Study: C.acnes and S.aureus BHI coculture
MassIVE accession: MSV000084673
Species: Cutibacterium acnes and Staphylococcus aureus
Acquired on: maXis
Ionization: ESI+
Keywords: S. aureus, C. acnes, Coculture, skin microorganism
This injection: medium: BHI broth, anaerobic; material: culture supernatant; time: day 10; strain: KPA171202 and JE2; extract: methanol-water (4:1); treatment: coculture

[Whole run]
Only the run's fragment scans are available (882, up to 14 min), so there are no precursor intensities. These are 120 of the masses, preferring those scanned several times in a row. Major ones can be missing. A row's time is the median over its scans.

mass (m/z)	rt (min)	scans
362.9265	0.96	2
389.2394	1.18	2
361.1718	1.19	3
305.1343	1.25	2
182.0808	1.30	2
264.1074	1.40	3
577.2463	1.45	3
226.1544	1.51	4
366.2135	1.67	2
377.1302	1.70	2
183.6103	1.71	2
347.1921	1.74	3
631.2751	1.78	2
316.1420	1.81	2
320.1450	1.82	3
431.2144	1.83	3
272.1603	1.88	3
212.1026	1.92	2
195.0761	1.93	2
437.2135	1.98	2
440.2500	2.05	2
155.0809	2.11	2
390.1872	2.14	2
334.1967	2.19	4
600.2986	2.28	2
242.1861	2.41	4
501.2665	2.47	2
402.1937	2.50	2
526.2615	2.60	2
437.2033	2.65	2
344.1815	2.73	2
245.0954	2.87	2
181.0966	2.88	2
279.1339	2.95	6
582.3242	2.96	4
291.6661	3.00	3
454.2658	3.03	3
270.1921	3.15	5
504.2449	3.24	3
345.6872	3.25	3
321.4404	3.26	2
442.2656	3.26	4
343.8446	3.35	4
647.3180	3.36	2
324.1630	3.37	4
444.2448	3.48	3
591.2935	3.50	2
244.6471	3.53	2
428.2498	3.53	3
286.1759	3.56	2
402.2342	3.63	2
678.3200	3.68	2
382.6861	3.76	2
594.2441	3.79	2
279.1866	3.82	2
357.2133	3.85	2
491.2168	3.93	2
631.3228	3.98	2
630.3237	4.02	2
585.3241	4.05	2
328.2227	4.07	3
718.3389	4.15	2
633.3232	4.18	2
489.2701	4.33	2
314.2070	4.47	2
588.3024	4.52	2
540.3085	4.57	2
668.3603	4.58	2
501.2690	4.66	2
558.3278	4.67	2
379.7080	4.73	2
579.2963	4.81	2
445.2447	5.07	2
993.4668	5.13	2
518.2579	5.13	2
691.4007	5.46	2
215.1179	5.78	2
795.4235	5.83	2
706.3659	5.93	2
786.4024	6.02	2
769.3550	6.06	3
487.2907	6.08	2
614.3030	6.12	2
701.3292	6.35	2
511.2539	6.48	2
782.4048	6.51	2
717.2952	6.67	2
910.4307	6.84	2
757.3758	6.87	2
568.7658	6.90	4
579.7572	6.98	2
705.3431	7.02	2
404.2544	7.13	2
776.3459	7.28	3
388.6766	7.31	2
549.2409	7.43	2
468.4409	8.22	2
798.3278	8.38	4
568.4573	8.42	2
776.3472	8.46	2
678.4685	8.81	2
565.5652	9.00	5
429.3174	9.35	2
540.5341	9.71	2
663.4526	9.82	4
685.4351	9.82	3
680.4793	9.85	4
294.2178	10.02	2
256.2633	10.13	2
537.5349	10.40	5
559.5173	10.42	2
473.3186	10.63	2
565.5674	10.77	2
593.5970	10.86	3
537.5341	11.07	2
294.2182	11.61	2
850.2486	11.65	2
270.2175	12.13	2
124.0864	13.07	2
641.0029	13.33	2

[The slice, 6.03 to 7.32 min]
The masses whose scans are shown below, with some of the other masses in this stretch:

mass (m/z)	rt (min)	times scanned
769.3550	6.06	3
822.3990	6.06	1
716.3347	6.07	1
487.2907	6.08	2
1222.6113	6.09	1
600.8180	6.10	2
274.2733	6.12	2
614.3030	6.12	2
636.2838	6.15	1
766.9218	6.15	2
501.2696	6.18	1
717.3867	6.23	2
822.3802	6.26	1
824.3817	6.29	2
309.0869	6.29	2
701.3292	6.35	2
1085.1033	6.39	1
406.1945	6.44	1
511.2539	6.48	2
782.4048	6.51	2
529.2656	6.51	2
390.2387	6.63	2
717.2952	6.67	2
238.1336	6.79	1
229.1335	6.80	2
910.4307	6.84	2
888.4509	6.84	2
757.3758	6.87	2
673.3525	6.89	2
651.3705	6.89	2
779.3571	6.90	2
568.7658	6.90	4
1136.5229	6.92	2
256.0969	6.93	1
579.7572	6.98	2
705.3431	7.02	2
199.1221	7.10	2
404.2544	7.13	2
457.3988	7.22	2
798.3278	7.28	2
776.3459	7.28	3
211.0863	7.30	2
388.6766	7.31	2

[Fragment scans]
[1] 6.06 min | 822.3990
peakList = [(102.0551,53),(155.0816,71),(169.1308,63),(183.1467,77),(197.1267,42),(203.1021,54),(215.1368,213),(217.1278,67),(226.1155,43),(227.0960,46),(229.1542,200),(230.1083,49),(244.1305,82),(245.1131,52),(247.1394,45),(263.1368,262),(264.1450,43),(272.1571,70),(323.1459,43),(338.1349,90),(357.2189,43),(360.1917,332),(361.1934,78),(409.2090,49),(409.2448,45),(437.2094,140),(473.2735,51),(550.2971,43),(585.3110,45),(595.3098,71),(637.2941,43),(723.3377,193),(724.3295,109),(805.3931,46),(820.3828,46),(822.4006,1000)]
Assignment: C39H57N7NaO11+; most likely C39H57N7O11 as [M+Na]+. No structure assigned. Another ion of the same compound would help confirm this.
Peak formulas, by exact mass: 102.0551 C4H8NO2+; 169.1308 C7H18N2NaO+; 183.1467 C8H20N2NaO+; 197.1267 C10H17N2O2+; 217.1278 C8H17N4O3+; 226.1155 C8H17N3NaO3+; 229.1542 C11H21N2O3+; 247.1394 C9H19N4O4+; 805.3931 C39H56N7NaO10+•; 822.4006 precursor

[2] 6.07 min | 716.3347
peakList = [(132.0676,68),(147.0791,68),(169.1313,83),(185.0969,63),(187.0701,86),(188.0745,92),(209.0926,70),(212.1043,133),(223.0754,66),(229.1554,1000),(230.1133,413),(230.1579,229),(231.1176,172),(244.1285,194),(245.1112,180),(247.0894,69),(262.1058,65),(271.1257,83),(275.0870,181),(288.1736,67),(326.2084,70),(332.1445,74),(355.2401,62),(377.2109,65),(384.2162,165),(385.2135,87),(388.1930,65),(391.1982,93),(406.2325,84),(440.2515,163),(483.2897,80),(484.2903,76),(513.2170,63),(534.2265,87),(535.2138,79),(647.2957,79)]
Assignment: C38H44F2N7O5+ fits the precursor's mass; [M+H]+ of C38H43F2N7O5. Structure not assigned.
Peak formulas, by exact mass: 187.0701 C7H11N2O4+; 209.0926 C7H14FN2O4+; 212.1043 C7H11FN7+; 229.1554 C9H18FN6+; 245.1112 C10H17N2O5+

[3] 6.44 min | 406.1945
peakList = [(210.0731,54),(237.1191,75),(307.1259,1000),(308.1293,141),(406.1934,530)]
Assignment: C18H29N3NaO6+; most likely C18H29N3O6 as [M+Na]+. No structure assigned.
Peak formulas, by exact mass: 210.0731 C8H13NNaO4+ loss of C10H16N2O2; 237.1191 C10H18N2NaO3+ loss of C8H11NO3; 307.1259 C13H20N2NaO5+ loss of C5H9NO; 406.1934 precursor

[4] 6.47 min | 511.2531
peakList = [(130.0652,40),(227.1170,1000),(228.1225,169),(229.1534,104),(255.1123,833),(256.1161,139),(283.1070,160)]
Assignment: C27H35N4O6+; most likely C27H34N4O6 as [M+H]+. No structure assigned.
Peak formulas, by exact mass: 130.0652 C9H8N+; 227.1170 C14H15N2O+; 229.1534 C11H21N2O3+; 255.1123 C15H15N2O2+; 283.1070 C16H15N2O3+

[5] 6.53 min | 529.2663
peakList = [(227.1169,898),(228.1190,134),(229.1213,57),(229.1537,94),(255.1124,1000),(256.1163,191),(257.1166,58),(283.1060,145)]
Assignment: Ion formula probably C27H37N4O7+. Another ion of the same compound would help confirm this.
Peak formulas, by exact mass: 227.1169 C14H15N2O+; 229.1537 C11H21N2O3+; 255.1124 C15H15N2O2+; 283.1060 C16H15N2O3+

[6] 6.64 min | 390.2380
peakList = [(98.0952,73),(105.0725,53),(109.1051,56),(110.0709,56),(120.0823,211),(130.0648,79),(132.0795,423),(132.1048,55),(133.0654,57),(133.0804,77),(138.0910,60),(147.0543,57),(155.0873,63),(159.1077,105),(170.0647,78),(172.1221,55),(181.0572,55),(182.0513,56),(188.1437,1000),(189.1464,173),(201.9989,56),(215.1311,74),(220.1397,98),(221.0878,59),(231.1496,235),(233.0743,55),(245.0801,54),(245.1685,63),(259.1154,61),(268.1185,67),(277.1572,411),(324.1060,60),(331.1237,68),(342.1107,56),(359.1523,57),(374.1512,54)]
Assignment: Small ions: 138.0910 C8H12NO+, 132.0795 C9H10N+, 130.0648 C9H8N+, 110.0709 C5H8N3+, 98.0952 C6H12N+.

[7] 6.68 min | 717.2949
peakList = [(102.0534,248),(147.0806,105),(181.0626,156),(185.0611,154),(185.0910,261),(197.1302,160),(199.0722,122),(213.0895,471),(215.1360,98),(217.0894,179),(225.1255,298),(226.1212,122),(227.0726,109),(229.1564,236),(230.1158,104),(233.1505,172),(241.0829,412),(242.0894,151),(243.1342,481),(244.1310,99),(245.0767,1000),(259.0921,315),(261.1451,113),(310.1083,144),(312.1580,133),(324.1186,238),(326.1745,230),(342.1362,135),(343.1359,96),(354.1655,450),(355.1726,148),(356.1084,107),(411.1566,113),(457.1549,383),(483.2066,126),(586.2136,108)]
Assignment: No confident match or formula.

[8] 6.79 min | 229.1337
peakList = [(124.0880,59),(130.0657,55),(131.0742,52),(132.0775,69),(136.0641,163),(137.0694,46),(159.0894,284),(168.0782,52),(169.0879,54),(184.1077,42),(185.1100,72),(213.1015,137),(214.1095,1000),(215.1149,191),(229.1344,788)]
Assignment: Tentative formulas, best first: C14H17N2O+, score 0.59. The first would be C14H16N2O as [M+H]+.

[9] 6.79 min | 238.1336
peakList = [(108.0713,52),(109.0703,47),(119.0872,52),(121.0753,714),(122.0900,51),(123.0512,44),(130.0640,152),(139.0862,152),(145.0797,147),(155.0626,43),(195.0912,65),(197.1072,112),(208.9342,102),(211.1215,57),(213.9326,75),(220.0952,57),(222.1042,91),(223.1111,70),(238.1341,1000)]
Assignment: C15H16N3+; most likely C15H15N3 as [M+H]+. No structure assigned.
Ranked candidates for C15H15N3 [M+H]+: 0.38 2,7-dimethylacridine-3,6-diamine, Cc1cc2cc3cc(C)c(N)cc3nc2cc1N; 0.08 6-[2-(1H-indol-6-yl)ethyl]pyridin-2-amine, Nc1cccc(CCc2ccc3cc[nH]c3c2)n1; 0.04 5,7-dimethyl-2-(4-methylphenyl)pyrazolo[1,5-a]pyrimidine, Cc1ccc(-c2cc3nc(C)cc(C)n3n2)cc1; 0.50 not listed
Peak formulas, by exact mass: 121.0753 C7H9N2+ loss of C8H7N; 130.0640 C9H8N+ loss of C6H8N2; 195.0912 C13H11N2+ loss of C2H5N; 197.1072 C13H13N2+ loss of C2H3N; 211.1215 C14H15N2+ loss of HCN; 238.1341 precursor

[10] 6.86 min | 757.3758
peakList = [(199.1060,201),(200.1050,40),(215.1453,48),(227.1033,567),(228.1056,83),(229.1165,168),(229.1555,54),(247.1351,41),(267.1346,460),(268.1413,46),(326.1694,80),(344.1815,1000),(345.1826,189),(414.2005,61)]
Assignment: Ion formula probably C37H53N6O11+.
Peak formulas, by exact mass: 199.1060 C9H15N2O3+; 227.1033 C11H11N6+; 229.1165 C10H17N2O4+; 267.1346 C14H15N6+; 326.1694 C15H24N3O5+; 414.2005 C22H28N3O5+

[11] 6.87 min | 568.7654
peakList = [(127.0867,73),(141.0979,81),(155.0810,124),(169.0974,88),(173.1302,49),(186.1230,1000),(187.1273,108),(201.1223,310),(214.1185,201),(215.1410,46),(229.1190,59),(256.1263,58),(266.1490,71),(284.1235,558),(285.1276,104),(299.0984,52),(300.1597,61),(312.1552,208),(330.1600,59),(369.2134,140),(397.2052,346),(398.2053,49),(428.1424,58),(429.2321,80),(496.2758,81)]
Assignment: Small ions: 155.0810 C7H11N2O2+, 127.0867 C6H11N2O+.

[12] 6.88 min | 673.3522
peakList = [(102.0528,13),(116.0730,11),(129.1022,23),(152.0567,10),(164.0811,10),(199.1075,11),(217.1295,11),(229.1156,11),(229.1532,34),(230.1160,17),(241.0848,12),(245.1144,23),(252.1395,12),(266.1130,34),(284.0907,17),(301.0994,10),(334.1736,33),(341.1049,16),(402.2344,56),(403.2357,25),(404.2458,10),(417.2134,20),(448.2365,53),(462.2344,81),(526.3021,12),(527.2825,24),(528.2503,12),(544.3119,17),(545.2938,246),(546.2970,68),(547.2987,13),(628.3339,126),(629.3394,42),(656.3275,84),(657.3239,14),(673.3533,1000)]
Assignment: C31H50N6NaO9+; most likely C31H50N6O9 as [M+Na]+. No structure assigned.
Peak formulas, by exact mass: 129.1022 C6H13N2O+; 152.0567 C5H6N5O+; 164.0811 C8H10N3O+; 229.1532 C11H21N2O3+; 230.1160 C14H16NO2+; 241.0848 C15H13O3+; 404.2458 C15H35N5NaO6+; 417.2134 C24H30N2NaO3+; 673.3533 precursor

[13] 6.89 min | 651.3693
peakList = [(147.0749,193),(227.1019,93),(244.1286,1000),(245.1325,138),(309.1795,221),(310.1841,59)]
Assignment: Elutes with scan 12, and the two masses fit one molecule, C31H50N6O9, as [M+Na]+ there and [M+H]+ here. That would make the ion C31H51N6O9+.
Peak formulas, by exact mass: 147.0749 C5H11N2O3+; 227.1019 C10H15N2O4+; 244.1286 C10H18N3O4+

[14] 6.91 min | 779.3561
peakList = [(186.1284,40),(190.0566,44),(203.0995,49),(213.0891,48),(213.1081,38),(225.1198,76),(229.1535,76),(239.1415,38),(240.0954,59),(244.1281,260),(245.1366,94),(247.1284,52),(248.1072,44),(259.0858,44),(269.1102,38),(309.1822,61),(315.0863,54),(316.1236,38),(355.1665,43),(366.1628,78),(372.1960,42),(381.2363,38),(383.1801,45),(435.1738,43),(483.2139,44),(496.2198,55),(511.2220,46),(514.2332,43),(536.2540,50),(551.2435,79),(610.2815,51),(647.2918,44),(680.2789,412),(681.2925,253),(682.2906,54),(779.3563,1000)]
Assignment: Ion formula probably C37H52N6NaO11+. Another ion of the same compound would help confirm this.
Peak formulas, by exact mass: 203.0995 C6H16N2NaO4+; 225.1198 C9H18N2NaO3+; 229.1535 C11H21N2O3+; 239.1415 C17H19O+; 244.1281 C10H18N3O4+; 259.0858 C17H11N2O+; 610.2815 C29H41N5NaO8+ loss of C8H11NO3; 681.2925 C32H44N5NaO10+•; 682.2906 C33H45N3NaO11+ loss of C4H7N3; 779.3563 precursor

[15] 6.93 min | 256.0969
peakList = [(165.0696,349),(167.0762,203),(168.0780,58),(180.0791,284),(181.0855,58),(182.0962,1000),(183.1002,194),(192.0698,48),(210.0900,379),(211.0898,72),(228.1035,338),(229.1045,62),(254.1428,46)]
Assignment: C15H14NO3+; most likely C15H13NO3 as [M+H]+. No structure assigned. This scan alone may not settle the call.
Ranked candidates for C15H13NO3 [M+H]+: 0.25 O=Cc1ccc2n1C(Cc1ccccc1)C(=O)OC2; 0.75 not listed
Peak formulas, by exact mass: 165.0696 C13H9+ loss of C2H5NO3; 180.0791 C13H10N+ loss of C2H4O3; 182.0962 C13H12N+ loss of C2H2O3; 210.0900 C14H12NO+ loss of CH2O2

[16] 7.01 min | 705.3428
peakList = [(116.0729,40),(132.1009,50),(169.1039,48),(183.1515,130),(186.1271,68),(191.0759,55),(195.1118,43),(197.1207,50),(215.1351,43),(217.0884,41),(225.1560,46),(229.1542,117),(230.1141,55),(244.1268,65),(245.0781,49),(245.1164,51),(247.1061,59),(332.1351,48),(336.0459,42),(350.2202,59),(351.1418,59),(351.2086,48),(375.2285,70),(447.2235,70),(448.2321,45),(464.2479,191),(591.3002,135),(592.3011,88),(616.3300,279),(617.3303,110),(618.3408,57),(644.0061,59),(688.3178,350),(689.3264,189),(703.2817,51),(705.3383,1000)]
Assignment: No confident match or formula.

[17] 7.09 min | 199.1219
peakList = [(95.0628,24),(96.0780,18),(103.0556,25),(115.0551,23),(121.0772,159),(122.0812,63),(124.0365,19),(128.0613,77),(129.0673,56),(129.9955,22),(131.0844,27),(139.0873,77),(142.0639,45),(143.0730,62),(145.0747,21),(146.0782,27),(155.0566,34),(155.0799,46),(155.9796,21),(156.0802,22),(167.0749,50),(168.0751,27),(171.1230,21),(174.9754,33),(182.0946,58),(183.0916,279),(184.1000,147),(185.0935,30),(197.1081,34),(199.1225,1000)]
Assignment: Ion formula C13H15N2+; adduct and structure open. This scan alone may not settle the call.

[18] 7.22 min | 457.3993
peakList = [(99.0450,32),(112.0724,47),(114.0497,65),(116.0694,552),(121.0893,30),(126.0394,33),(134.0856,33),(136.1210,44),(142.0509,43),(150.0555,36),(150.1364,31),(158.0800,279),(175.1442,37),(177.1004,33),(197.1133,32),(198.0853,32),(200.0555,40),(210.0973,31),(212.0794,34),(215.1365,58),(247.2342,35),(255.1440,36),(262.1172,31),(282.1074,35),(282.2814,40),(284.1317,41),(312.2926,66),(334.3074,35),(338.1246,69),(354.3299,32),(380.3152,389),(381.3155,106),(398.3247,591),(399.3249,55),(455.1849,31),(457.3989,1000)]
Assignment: Ion formula probably C26H53N2O4+.
Peak formulas, by exact mass: 116.0694 C5H10NO2+; 158.0800 C7H12NO3+; 175.1442 C8H19N2O2+; 177.1004 C10H13N2O+; 380.3152 C23H42NO3+; 398.3247 C23H44NO4+ loss of C3H9N; 457.3989 precursor

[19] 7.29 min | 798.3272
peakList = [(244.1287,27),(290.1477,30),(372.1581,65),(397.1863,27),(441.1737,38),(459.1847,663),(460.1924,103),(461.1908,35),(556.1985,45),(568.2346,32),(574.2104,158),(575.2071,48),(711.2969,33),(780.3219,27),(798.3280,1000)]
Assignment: C35H49N7NaO13+; most likely C35H49N7O13 as [M+Na]+. No structure assigned. Another ion of the same compound would help confirm this.
Peak formulas, by exact mass: 290.1477 C15H20N3O3+; 711.2969 C34H43N6O11+; 798.3280 precursor

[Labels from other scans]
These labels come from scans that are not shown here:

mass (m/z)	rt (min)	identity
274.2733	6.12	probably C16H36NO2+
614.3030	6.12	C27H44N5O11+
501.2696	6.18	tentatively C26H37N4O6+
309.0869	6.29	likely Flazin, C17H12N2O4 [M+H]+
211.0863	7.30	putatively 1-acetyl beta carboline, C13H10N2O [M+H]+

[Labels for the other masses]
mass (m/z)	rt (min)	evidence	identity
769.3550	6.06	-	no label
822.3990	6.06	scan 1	probably C39H57N7O11 [M+Na]+
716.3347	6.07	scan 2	probably C38H43F2N7O5 [M+H]+
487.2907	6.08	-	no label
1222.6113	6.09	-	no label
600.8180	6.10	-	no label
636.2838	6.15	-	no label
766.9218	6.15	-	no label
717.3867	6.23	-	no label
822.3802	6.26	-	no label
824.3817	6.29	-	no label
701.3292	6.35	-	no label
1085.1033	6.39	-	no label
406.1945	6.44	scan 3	probably C18H29N3O6 [M+Na]+
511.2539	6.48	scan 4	probably C27H34N4O6 [M+H]+
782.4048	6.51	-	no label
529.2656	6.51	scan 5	tentatively C27H37N4O7+
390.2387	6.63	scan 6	no label
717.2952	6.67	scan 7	no label
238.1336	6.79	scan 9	probably C15H15N3 [M+H]+
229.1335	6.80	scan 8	no label
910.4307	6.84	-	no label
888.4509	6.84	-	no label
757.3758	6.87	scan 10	tentatively C37H53N6O11+
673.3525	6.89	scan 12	probably C31H50N6O9 [M+Na]+
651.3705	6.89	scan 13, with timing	probably [M+H]+ of the molecule that gives 673.3525 (C31H50N6O9)
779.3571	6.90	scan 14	tentatively C37H52N6NaO11+
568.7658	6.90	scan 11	no label
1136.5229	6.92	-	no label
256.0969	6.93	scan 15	probably C15H13NO3 [M+H]+
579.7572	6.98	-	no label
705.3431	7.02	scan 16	no label
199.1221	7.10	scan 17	probably C13H15N2+
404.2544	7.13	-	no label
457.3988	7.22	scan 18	tentatively C26H53N2O4+
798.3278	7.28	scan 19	probably C35H49N7O13 [M+Na]+
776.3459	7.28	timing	probably [M+H]+ of the molecule that gives 798.3278 (C35H49N7O13)
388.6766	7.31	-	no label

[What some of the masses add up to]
- At 6.89 min, 2 masses probably come from one molecule, C31H50N6O9: 673.3525 [M+Na]+ and 651.3705 [M+H]+.
- At 7.28 min, 2 masses probably come from one molecule, C35H49N7O13: 798.3278 [M+Na]+ and 776.3459 [M+H]+.